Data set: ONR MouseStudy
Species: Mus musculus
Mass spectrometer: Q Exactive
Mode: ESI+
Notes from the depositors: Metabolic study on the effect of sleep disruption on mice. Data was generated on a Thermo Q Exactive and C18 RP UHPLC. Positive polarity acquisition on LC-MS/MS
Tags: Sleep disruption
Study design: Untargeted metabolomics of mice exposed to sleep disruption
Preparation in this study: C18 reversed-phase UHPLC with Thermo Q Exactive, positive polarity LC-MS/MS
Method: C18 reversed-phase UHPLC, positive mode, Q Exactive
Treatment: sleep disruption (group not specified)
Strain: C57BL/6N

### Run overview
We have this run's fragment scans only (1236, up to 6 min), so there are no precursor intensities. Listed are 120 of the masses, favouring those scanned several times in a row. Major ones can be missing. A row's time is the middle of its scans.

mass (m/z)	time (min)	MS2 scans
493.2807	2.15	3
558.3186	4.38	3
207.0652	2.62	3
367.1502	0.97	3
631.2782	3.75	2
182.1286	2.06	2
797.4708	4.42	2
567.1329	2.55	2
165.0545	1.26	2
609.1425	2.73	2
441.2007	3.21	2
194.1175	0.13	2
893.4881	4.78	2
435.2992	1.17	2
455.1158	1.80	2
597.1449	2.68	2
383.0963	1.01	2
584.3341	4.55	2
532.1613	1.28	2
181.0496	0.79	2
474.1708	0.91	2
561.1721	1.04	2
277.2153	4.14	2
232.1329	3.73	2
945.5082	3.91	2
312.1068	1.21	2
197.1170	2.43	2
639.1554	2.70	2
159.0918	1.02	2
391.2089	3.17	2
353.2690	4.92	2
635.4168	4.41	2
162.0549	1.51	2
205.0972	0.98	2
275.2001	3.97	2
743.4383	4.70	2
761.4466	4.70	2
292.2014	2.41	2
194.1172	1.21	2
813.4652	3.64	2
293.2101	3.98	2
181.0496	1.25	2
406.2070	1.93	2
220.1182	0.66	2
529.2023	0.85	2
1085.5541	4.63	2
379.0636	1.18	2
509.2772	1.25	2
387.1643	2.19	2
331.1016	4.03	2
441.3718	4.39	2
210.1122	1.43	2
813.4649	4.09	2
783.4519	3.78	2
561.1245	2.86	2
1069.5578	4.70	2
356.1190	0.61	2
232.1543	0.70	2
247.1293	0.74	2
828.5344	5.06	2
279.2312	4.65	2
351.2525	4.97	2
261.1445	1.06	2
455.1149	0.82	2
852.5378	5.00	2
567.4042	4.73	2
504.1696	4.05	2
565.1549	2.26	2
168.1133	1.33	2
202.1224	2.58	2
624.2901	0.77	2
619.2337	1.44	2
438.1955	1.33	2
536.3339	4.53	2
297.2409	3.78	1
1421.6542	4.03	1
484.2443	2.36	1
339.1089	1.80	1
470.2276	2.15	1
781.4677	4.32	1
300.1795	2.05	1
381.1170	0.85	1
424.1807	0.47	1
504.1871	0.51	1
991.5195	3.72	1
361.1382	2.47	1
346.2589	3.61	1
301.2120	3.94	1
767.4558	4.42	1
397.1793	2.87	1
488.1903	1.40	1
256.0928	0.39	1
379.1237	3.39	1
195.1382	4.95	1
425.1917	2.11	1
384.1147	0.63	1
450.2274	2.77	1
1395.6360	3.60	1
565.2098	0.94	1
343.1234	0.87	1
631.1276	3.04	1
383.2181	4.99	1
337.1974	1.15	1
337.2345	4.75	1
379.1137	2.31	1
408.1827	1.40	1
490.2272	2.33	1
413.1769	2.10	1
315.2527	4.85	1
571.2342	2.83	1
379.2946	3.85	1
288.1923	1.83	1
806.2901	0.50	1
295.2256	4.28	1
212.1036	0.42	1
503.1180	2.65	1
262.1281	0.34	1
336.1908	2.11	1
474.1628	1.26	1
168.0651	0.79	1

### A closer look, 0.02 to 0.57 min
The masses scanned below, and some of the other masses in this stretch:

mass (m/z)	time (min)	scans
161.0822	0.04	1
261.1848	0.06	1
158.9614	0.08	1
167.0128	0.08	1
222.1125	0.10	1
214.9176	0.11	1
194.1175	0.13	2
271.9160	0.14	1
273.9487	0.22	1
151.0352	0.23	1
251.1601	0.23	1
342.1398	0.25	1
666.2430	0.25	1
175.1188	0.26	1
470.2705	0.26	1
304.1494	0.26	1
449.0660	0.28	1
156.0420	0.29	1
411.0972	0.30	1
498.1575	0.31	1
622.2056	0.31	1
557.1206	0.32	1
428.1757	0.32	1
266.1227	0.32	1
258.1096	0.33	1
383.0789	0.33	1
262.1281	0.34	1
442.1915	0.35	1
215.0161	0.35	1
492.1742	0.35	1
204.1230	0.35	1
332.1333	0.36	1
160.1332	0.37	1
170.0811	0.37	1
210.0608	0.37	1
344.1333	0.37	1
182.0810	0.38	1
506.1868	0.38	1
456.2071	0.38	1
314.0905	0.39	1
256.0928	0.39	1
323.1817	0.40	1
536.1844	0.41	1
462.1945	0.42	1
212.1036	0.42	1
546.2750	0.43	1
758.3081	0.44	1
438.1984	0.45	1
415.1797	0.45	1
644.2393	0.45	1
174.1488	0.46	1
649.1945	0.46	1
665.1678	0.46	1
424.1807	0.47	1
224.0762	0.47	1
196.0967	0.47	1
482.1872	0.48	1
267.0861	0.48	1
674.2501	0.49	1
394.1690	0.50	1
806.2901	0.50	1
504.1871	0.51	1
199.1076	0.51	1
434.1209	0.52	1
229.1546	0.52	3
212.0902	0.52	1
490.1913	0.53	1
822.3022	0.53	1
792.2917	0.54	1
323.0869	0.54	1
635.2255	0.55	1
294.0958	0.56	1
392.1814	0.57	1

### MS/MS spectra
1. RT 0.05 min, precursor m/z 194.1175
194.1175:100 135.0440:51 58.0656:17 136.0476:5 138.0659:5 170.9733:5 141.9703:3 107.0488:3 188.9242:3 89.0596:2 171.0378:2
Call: Ion C11H16NO2+, likely [M+H]+ of C11H15NO2; structure open. This scan alone may not settle the call. Confidence 0.88.
Peaks: 58.0656: C3H8N+ | 107.0488: C7H7O+ | 135.0440: C8H7O2+ | 194.1175: C11H16NO2+ precursor
Ranked candidates for C11H15NO2 [M+H]+: Butyl 4-aminobenzoate, CCCCOC(=O)c1ccc(N)cc1: 23% | 1,3-Benzodioxolylbutanamine, CCC(N)Cc1ccc2c(c1)OCO2: 3% | CNC(C)Cc1cccc(C(=O)O)c1 (in silico): 3% | something else: 71%

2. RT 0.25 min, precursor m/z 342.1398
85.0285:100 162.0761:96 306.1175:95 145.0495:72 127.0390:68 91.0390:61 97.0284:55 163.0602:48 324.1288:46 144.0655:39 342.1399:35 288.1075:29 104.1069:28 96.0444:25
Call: Composition C12H24NO10+; not identified further. Confidence 1.00.
Peaks: 85.0285: C4H5O2+ | 91.0390: C3H7O3+ | 96.0444: C5H6NO+ | 97.0284: C5H5O2+ | 104.1069: C5H14NO+ | 127.0390: C6H7O3+ | 144.0655: C6H10NO3+ | 145.0495: C6H9O4+ | 162.0761: C6H12NO4+ | 163.0602: C6H11O5+ | 288.1075: C12H18NO7+ | 306.1175: C12H20NO8+ | 324.1288: C12H22NO9+ | 342.1399: C12H24NO10+ precursor

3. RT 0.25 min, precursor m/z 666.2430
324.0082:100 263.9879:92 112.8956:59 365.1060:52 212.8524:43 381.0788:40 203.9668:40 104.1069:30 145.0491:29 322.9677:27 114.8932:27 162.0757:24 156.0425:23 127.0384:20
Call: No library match. No confident formula. Low-mass fragments fit 104.1069 C5H14NO+. Often a marker: 104.1069 (choline); isomers are possible.

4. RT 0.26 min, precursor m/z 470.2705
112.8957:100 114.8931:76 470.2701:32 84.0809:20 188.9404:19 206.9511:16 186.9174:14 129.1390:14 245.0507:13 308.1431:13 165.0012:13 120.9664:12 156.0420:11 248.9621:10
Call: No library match. No confident formula. Low-mass fragments fit 129.1390 C7H17N2+, 84.0809 C5H10N+. Often a marker: 84.0809 (lysine or pipecolate immonium); isomers are possible.

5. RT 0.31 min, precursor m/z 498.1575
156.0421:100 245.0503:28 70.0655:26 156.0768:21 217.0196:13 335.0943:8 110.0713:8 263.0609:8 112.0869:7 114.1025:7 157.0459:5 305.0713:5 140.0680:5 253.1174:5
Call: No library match. No confident formula. Low-mass fragments fit 70.0655 C4H8N+. Often a marker: 70.0655 (proline immonium); isomers are possible.

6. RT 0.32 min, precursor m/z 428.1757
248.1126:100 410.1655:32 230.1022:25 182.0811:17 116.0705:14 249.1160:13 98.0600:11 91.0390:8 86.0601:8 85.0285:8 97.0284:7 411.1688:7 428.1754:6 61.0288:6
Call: Ion C16H30NO12+, likely [M+H]+ of C16H29NO12; structure open. Confidence 0.94.
Peaks: 61.0288: C2H5O2+ | 85.0285: C4H5O2+ | 86.0601: C4H8NO+ | 91.0390: C3H7O3+ | 97.0284: C5H5O2+ | 98.0600: C5H8NO+ | 116.0705: C5H10NO2+ | 182.0811: C9H12NO3+ | 230.1022: C10H16NO5+ | 248.1126: C10H18NO6+ | 410.1655: C16H28NO11+ | 428.1754: C16H30NO12+ precursor
Ranked candidates for C16H29NO12 [M+H]+: O=C(O)CCCNCC1(O)OCC(O)C(OC2OC(CO)C(O)C(O)C2O)C1O (in silico): 6% | O=C(O)CCCNCC1(O)OC(CO)C(OC2OC(CO)C(O)C(O)C2O)C1O (in silico): 4% | something else: 90%

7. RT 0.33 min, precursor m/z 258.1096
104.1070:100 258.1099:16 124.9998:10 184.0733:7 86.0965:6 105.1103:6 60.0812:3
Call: Putatively Glycero-3-phosphocholine (C8H21NO6P, [M]+): C[N+](C)(C)CCOP(=O)(O)OCC(O)CO Stereochemistry is not determined. Compound class: Lipids and lipid-like molecules / Glycerophospholipids.
Peaks: 60.0812: C3H10N+ | 86.0965: C5H12N+ | 104.1070: C5H14NO+ | 124.9998: C2H6O4P+ | 184.0733: C5H15NO4P+ | 258.1099: C8H21NO6P+ precursor

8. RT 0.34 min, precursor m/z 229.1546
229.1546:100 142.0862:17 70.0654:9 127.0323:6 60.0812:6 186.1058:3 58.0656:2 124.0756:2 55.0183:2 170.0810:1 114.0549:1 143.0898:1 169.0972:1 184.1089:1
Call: Tentatively Tmap, CC(C(=O)N1CCCC1C(=O)[O-])[N+](C)(C)C (C11H21N2O3, [M]+). Confidence 0.68. Likely class: Carboxylic acids and derivatives.
Peaks: 55.0183: C3H3O+ | 58.0656: C3H8N+ | 60.0812: C3H10N+ | 70.0654: C4H8N+ | 114.0549: C5H8NO2+ | 124.0756: C7H10NO+ | 142.0862: C7H12NO2+ | 169.0972: C8H13N2O2+ | 170.0810: C8H12NO3+ | 229.1546: C11H21N2O3+ precursor
Ranked candidates for C11H20N2O3 [M]+: Tmap, CC(C(=O)N1CCCC1C(=O)[O-])[N+](C)(C)C: 68% | something else: 32%

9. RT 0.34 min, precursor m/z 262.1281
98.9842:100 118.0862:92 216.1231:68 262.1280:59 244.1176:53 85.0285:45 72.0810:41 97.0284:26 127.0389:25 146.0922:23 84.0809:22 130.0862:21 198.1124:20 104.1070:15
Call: acylcarnitine; CAR 4:1;O2; C11H19NO6; [M+H]+.
Peaks: 72.0810: C4H10N+ | 84.0809: C5H10N+ | 85.0285: C4H5O2+ | 97.0284: C5H5O2+ | 104.1070: C5H14NO+ | 118.0862: C5H12NO2+ | 127.0389: C6H7O3+ | 130.0862: C6H12NO2+ | 198.1124: C10H16NO3+ | 216.1231: C10H18NO4+ | 244.1176: C11H18NO5+ | 262.1280: C11H20NO6+ precursor

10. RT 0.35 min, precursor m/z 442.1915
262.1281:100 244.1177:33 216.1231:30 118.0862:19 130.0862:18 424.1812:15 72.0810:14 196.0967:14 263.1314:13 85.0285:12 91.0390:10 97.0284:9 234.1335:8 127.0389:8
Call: Composition C17H32NO12+; not identified further. Confidence 1.00.
Peaks: 72.0810: C4H10N+ | 85.0285: C4H5O2+ | 91.0390: C3H7O3+ | 97.0284: C5H5O2+ | 118.0862: C5H12NO2+ | 127.0389: C6H7O3+ | 130.0862: C6H12NO2+ | 196.0967: C10H14NO3+ | 216.1231: C10H18NO4+ | 234.1335: C10H20NO5+ | 244.1177: C11H18NO5+ | 262.1281: C11H20NO6+ | 424.1812: C17H30NO11+

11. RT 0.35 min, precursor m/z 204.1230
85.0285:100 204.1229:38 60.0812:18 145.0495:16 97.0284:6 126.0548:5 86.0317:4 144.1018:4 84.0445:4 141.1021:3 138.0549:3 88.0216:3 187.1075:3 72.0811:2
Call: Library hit: Acetylcarnitine; C9H18NO4; [M]+; CC(=O)OC(CC(=O)O)C[N+](C)(C)C. A positional isomer or stereoisomer could give the same spectrum. Class: Fatty Acyls.
Peaks: 60.0812: C3H10N+ protonated trimethylamine | 85.0285: C4H5O2+ acylcarnitine marker | 144.1018: C7H14NO2+ | 145.0495: C6H9O4+ from *CC(CC(=O)O)OC(C)=O | 204.1229: C9H18NO4+ precursor

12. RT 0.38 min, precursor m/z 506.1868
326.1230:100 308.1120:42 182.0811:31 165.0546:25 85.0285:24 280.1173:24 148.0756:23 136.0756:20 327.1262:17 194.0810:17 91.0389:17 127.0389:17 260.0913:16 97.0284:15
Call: Ion C21H32NO13+, likely [M+H]+ of C21H31NO13; structure open. Confidence 0.96.
Peaks: 85.0285: C4H5O2+ | 91.0389: C3H7O3+ | 97.0284: C5H5O2+ | 127.0389: C6H7O3+ | 136.0756: C8H10NO+ | 148.0756: C9H10NO+ | 165.0546: C9H9O3+ | 182.0811: C9H12NO3+ | 194.0810: C10H12NO3+ | 260.0913: C14H14NO4+ | 280.1173: C14H18NO5+ | 308.1120: C15H18NO6+ | 326.1230: C15H20NO7+

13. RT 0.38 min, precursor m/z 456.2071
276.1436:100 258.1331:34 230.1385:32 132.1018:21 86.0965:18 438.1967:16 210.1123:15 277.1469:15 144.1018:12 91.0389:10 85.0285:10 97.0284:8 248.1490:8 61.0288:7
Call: Ion C18H34NO12+, likely [M+H]+ of C18H33NO12; structure open. Confidence 0.98.
Peaks: 61.0288: C2H5O2+ | 85.0285: C4H5O2+ | 86.0965: C5H12N+ | 91.0389: C3H7O3+ | 97.0284: C5H5O2+ | 132.1018: C6H14NO2+ | 144.1018: C7H14NO2+ | 210.1123: C11H16NO3+ | 230.1385: C11H20NO4+ | 248.1490: C11H22NO5+ | 258.1331: C12H20NO5+ | 276.1436: C12H22NO6+ | 438.1967: C18H32NO11+
Ranked candidates for C18H33NO12 [M+H]+: CC(C)CC(NCC1(O)OCC(O)C(OC2OC(CO)C(O)C(O)C2O)C1O)C(=O)O: 23% | CC(C)CC(NCC1(O)OC(CO)C(OC2OC(CO)C(O)C(O)C2O)C1O)C(=O)O: 13% | something else: 64%

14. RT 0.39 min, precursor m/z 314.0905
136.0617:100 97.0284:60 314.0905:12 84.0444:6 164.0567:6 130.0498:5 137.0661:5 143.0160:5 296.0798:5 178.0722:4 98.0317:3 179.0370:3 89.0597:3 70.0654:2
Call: [M+H]+ of C11H15N5O4S. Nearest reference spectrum 5'-Deoxy-5'-(methylsulfinyl)adenosine, CS(=O)CC1OC(n2cnc3c(N)ncnc32)C(O)C1O; the fit is partial, so an isomer is as likely. Belongs to Nucleosides, nucleotides, and analogues / 5'-deoxyribonucleosides.
Peaks: 70.0654: C4H8N+ | 97.0284: C5H5O2+ | 136.0617: C5H6N5+ | 143.0160: C6H7O2S+ | 164.0567: C6H6N5O+ | 178.0722: C7H8N5O+ | 314.0905: C11H16N5O4S+ precursor

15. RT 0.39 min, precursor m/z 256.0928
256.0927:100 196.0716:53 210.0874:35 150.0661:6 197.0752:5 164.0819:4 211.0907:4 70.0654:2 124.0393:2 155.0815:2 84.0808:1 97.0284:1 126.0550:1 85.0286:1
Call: Ion C10H14N3O5+, likely [M+H]+ of C10H13N3O5; structure open. Confidence 0.97.
Peaks: 70.0654: C4H8N+ | 150.0661: C7H8N3O+ | 164.0819: C8H10N3O+ | 196.0716: C8H10N3O3+ | 210.0874: C9H12N3O3+ | 256.0927: C10H14N3O5+ precursor

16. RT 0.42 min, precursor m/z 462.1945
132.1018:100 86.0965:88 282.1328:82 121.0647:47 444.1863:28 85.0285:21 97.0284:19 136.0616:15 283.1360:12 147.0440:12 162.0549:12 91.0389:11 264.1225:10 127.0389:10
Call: Ion C20H32NO11+, likely [M+H]+ of C20H31NO11; structure open. Confidence 0.94.
Peaks: 85.0285: C4H5O2+ | 86.0965: C5H12N+ | 91.0389: C3H7O3+ | 97.0284: C5H5O2+ | 121.0647: C8H9O+ | 127.0389: C6H7O3+ | 132.1018: C6H14NO2+ | 147.0440: C9H7O2+ | 162.0549: C9H8NO2+ | 264.1225: C14H18NO4+ | 282.1328: C14H20NO5+ | 444.1863: C20H30NO10+
Ranked candidates for C20H31NO11 [M+H]+: OCC1OC(OC2C(O)COC(O)(CNCCc3ccc(O)cc3)C2O)C(O)C(O)C1O (in silico): 11% | OCC1OC(OC2C(CO)OC(O)(CNCCc3ccc(O)cc3)C2O)C(O)C(O)C1O (in silico): 3% | something else: 86%

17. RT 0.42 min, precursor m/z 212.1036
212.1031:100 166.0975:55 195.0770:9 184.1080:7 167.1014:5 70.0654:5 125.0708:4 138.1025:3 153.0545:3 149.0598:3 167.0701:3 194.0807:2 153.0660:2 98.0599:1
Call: Composition C9H14N3O3+; not identified further. Confidence 1.00. Likely class: Carboxylic acids and derivatives.
Peaks: 70.0654: C4H8N+ | 125.0708: C6H9N2O+ | 138.1025: C7H12N3+ | 153.0545: C8H9O3+ | 166.0975: C8H12N3O+ | 184.1080: C8H14N3O2+ | 195.0770: C9H11N2O3+ | 212.1031: C9H14N3O3+ precursor

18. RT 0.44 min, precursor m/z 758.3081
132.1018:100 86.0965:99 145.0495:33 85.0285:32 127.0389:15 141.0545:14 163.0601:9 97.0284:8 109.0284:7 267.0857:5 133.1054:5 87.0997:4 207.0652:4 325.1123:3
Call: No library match. Ranked ion formulas (unconfirmed): C31H52NO20+ 0.65. Assuming C31H52NO20+: fragment formulas: 267.0857 C13H15O6+, 207.0652 C11H11O4+, 163.0601 C6H11O5+, 145.0495 C6H9O4+, 141.0545 C7H9O3+, 127.0389 C6H7O3+, 109.0284 C6H5O2+, 97.0284 C5H5O2+, 85.0285 C4H5O2+.

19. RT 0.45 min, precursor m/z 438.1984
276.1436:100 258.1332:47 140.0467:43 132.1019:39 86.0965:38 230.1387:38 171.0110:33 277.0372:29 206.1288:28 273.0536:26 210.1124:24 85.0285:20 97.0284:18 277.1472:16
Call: Composition C18H32NO11+; not identified further. Confidence 0.92.
Peaks: 85.0285: C4H5O2+ | 86.0965: C5H12N+ | 97.0284: C5H5O2+ | 132.1019: C6H14NO2+ | 140.0467: C7H8O3+• | 210.1124: C11H16NO3+ | 230.1387: C11H20NO4+ | 258.1332: C12H20NO5+ | 276.1436: C12H22NO6+
Ranked candidates for C18H33NO12 [M+H-H2O]+: CC(C)CC(NCC1(O)OC(CO)C(OC2OC(CO)C(O)C(O)C2O)C1O)C(=O)O: 9% | CC(C)CC(NCC1(O)OCC(O)C(OC2OC(CO)C(O)C(O)C2O)C1O)C(=O)O: 4% | something else: 87%

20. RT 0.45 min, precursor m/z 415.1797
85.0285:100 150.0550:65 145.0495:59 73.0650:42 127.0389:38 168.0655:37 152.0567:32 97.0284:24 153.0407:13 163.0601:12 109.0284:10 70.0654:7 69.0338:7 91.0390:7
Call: Ion C16H31O12+, likely [M+H]+ of C16H30O12; structure open. Confidence 0.99.
Peaks: 69.0338: C4H5O+ | 73.0650: C4H9O+ | 85.0285: C4H5O2+ | 91.0390: C3H7O3+ | 97.0284: C5H5O2+ | 109.0284: C6H5O2+ | 127.0389: C6H7O3+ | 145.0495: C6H9O4+ | 163.0601: C6H11O5+
Ranked candidates for C16H30O12 [M+H]+: OCCCCOC1OC(COC2OC(CO)C(O)C(O)C2O)C(O)C(O)C1O: 10% | OCC1OC(OCCCCOC2OC(CO)C(O)C(O)C2O)C(O)C(O)C1O: 6% | something else: 84%

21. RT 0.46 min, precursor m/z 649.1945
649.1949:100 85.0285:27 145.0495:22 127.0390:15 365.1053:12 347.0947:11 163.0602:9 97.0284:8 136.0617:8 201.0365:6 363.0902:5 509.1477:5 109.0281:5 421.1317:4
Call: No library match. No confident formula. Low-mass fragments fit 85.0285 C4H5O2+.

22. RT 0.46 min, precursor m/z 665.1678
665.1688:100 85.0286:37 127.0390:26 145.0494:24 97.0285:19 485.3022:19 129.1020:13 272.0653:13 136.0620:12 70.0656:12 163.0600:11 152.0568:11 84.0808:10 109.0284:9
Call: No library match. No confident formula. Low-mass fragments fit 97.0285 C5H5O2+, 85.0286 C4H5O2+, 84.0808 C5H10N+, 70.0656 C4H8N+. Often a marker: 84.0808 (lysine or pipecolate immonium), 70.0656 (proline immonium); isomers are possible.

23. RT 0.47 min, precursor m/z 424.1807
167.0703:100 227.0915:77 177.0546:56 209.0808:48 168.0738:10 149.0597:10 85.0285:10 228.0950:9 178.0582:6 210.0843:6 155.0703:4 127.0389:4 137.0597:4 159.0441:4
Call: Ion C17H30NO11+, likely [M+NH4]+ of C17H26O11; structure open. Confidence 0.98.
Peaks: 85.0285: C4H5O2+ | 149.0597: C9H9O2+ | 155.0703: C8H11O3+ | 167.0703: C9H11O3+ | 177.0546: C10H9O3+ | 209.0808: C11H13O4+ | 227.0915: C11H15O5+
Ranked candidates for C17H26O11 [M+NH4]+: COc1cc(C(O)C(O)CO)cc(OC)c1OC1OC(CO)C(O)C(O)C1O: 15% | COc1cc(C(O)C(CO)OC2OC(CO)C(O)C(O)C2O)cc(OC)c1O: 13% | COc1cc(C(OC2OC(CO)C(O)C(O)C2O)C(O)CO)cc(OC)c1O: 12% | COc1cc(C(O)C(O)COC2OC(CO)C(O)C(O)C2O)cc(OC)c1O: 3% | something else: 57%

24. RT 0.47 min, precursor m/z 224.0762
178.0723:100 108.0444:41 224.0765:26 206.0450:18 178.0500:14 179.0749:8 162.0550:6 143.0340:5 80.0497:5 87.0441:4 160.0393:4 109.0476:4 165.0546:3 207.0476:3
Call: [M+H]+ of C8H9N5O3; a weak lead is N2-Carboxyethyl-guanine, O=C(O)CCNc1nc2nc[nH]c2c(=O)[nH]1 or something close to it. This scan alone may not settle the call. Confidence 0.55.
Peaks: 80.0497: C5H6N+ | 87.0441: C4H7O2+ | 108.0444: C6H6NO+ | 178.0723: C7H8N5O+ | 224.0765: C8H10N5O3+ precursor

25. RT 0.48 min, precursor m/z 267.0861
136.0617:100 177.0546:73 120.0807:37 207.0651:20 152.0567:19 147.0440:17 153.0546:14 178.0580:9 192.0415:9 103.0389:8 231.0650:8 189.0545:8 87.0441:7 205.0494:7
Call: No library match. No confident formula. Neutral losses: C2H4O2 to 207.0651. Low-mass fragments fit 120.0807 C8H10N+, 103.0389 C4H7O3+, 87.0441 C4H7O2+. Often a marker: 120.0807 (phenylalanine immonium); isomers are possible.

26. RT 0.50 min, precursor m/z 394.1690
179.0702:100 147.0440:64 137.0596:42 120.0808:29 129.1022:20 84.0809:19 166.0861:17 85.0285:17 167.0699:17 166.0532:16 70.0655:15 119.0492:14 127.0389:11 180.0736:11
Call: Tentative composition C16H28NO10+. Confidence 0.76.
Peaks: 85.0285: C4H5O2+ | 119.0492: C8H7O+ | 127.0389: C6H7O3+ | 137.0596: C8H9O2+ | 147.0440: C9H7O2+ | 166.0861: C9H12NO2+ | 167.0699: C9H11O3+ | 179.0702: C10H11O3+

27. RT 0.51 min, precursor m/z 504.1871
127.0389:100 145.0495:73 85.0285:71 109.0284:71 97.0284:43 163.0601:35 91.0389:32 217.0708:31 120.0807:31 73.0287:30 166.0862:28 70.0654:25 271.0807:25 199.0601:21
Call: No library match. Ranked ion formulas (unconfirmed): C25H30NO10+ 0.37. Low-mass fragments fit 120.0807 C8H10N+, 91.0389 C3H7O3+, 85.0285 C4H5O2+, 73.0287 C3H5O2+, 70.0654 C4H8N+. Often a marker: 120.0807 (phenylalanine immonium), 70.0654 (proline immonium); isomers are possible.

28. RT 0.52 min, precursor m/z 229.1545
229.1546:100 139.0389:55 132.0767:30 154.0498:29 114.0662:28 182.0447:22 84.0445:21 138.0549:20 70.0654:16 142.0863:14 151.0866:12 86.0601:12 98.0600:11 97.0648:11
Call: Tentative composition C11H21N2O3+. This scan alone may not settle the call.

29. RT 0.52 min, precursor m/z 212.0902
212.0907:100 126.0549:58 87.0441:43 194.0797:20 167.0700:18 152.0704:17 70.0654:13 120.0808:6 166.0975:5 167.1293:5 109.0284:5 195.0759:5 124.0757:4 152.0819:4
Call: Ion C10H14NO4+, likely [M+H]+ of C10H13NO4; structure open. Confidence 0.83.
Peaks: 70.0654: C4H8N+ | 87.0441: C4H7O2+ | 109.0284: C6H5O2+ | 120.0808: C8H10N+ | 124.0757: C7H10NO+ | 126.0549: C6H8NO2+ | 152.0704: C8H10NO2+ | 167.0700: C9H11O3+ | 212.0907: C10H14NO4+ precursor

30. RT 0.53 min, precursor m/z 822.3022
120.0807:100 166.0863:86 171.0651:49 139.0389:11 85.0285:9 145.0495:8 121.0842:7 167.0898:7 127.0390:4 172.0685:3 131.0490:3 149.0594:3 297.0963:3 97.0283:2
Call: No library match. No confident formula. Low-mass fragments fit 120.0807 C8H10N+, 85.0285 C4H5O2+. Often a marker: 120.0807 (phenylalanine immonium); isomers are possible.

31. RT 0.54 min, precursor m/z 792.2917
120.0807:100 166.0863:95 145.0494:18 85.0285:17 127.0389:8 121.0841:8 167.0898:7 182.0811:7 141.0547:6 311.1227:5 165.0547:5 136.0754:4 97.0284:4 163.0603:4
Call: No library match. No confident formula. Low-mass fragments fit 120.0807 C8H10N+, 85.0285 C4H5O2+. Often a marker: 120.0807 (phenylalanine immonium); isomers are possible.

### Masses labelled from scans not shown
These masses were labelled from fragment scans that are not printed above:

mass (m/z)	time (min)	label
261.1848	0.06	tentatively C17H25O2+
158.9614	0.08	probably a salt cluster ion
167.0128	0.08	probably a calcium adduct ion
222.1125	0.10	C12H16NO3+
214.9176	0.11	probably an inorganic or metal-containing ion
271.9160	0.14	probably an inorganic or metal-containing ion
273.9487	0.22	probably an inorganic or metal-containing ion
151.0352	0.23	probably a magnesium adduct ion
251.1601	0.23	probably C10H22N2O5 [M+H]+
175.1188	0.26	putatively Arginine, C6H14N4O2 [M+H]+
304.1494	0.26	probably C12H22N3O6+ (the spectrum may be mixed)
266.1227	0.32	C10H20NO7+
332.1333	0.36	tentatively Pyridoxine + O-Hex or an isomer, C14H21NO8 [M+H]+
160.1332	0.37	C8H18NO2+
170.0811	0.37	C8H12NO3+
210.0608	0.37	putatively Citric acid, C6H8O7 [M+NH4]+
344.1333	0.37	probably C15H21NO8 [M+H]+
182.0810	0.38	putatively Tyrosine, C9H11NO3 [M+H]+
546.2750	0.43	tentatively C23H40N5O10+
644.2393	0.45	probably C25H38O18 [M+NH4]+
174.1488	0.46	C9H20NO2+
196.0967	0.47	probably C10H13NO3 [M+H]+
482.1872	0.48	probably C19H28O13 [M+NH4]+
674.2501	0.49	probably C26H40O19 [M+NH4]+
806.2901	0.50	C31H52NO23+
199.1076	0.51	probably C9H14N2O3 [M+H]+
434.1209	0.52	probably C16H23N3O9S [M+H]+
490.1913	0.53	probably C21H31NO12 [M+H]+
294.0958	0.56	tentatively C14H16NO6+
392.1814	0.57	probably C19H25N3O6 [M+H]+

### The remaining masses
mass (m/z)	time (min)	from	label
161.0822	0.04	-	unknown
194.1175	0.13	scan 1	probably C11H15NO2 [M+H]+
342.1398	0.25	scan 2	C12H24NO10+
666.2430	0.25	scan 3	unknown
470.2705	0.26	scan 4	unknown
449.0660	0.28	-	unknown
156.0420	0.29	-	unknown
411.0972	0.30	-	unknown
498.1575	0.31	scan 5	unknown
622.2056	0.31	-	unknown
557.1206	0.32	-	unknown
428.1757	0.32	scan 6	probably C16H29NO12 [M+H]+
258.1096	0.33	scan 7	putatively Glycero-3-phosphocholine, C8H21NO6P [M]+
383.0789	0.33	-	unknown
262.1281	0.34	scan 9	CAR 4:1;O2, C11H19NO6 [M+H]+
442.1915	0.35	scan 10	C17H32NO12+
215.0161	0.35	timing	probably [M+Na]+ of the molecule that gives 210.0608 (putatively Citric acid)
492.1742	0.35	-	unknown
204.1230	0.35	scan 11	putatively Acetylcarnitine, C9H18NO4 [M]+
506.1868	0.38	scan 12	probably C21H31NO13 [M+H]+
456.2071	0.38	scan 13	probably C18H33NO12 [M+H]+
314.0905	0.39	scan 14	tentatively 5'-Deoxy-5'-(methylsulfinyl)adenosine or an isomer, C11H15N5O4S [M+H]+
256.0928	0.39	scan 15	probably C10H13N3O5 [M+H]+
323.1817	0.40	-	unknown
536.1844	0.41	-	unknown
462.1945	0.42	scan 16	probably C20H31NO11 [M+H]+
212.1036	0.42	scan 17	C9H14N3O3+
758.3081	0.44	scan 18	unknown
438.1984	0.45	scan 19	C18H32NO11+
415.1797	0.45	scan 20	probably C16H30O12 [M+H]+
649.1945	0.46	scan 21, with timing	probably [M+Na]+ of the molecule that gives 644.2393 (C25H38O18)
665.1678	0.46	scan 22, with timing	probably [M+K]+ of the molecule that gives 644.2393 (C25H38O18)
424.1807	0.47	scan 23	probably C17H26O11 [M+NH4]+
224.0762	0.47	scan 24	tentatively N2-Carboxyethyl-guanine or an isomer, C8H9N5O3 [M+H]+
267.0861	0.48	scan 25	unknown
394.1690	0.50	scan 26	tentatively C16H28NO10+
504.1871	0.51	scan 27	unknown
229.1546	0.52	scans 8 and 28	tentatively Tmap, C11H21N2O3 [M]+
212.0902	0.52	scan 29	probably C10H13NO4 [M+H]+
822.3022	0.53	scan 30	unknown
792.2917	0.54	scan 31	unknown
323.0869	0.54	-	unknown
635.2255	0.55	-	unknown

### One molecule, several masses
- At 0.37 min, 2 masses probably come from one molecule, putatively Citric acid (C6H8O7): 210.0608 [M+NH4]+ and 215.0161 [M+Na]+.
- At 0.45 min, 3 masses probably come from one molecule, C25H38O18: 644.2393 [M+NH4]+, 649.1945 [M+Na]+ and 665.1678 [M+K]+.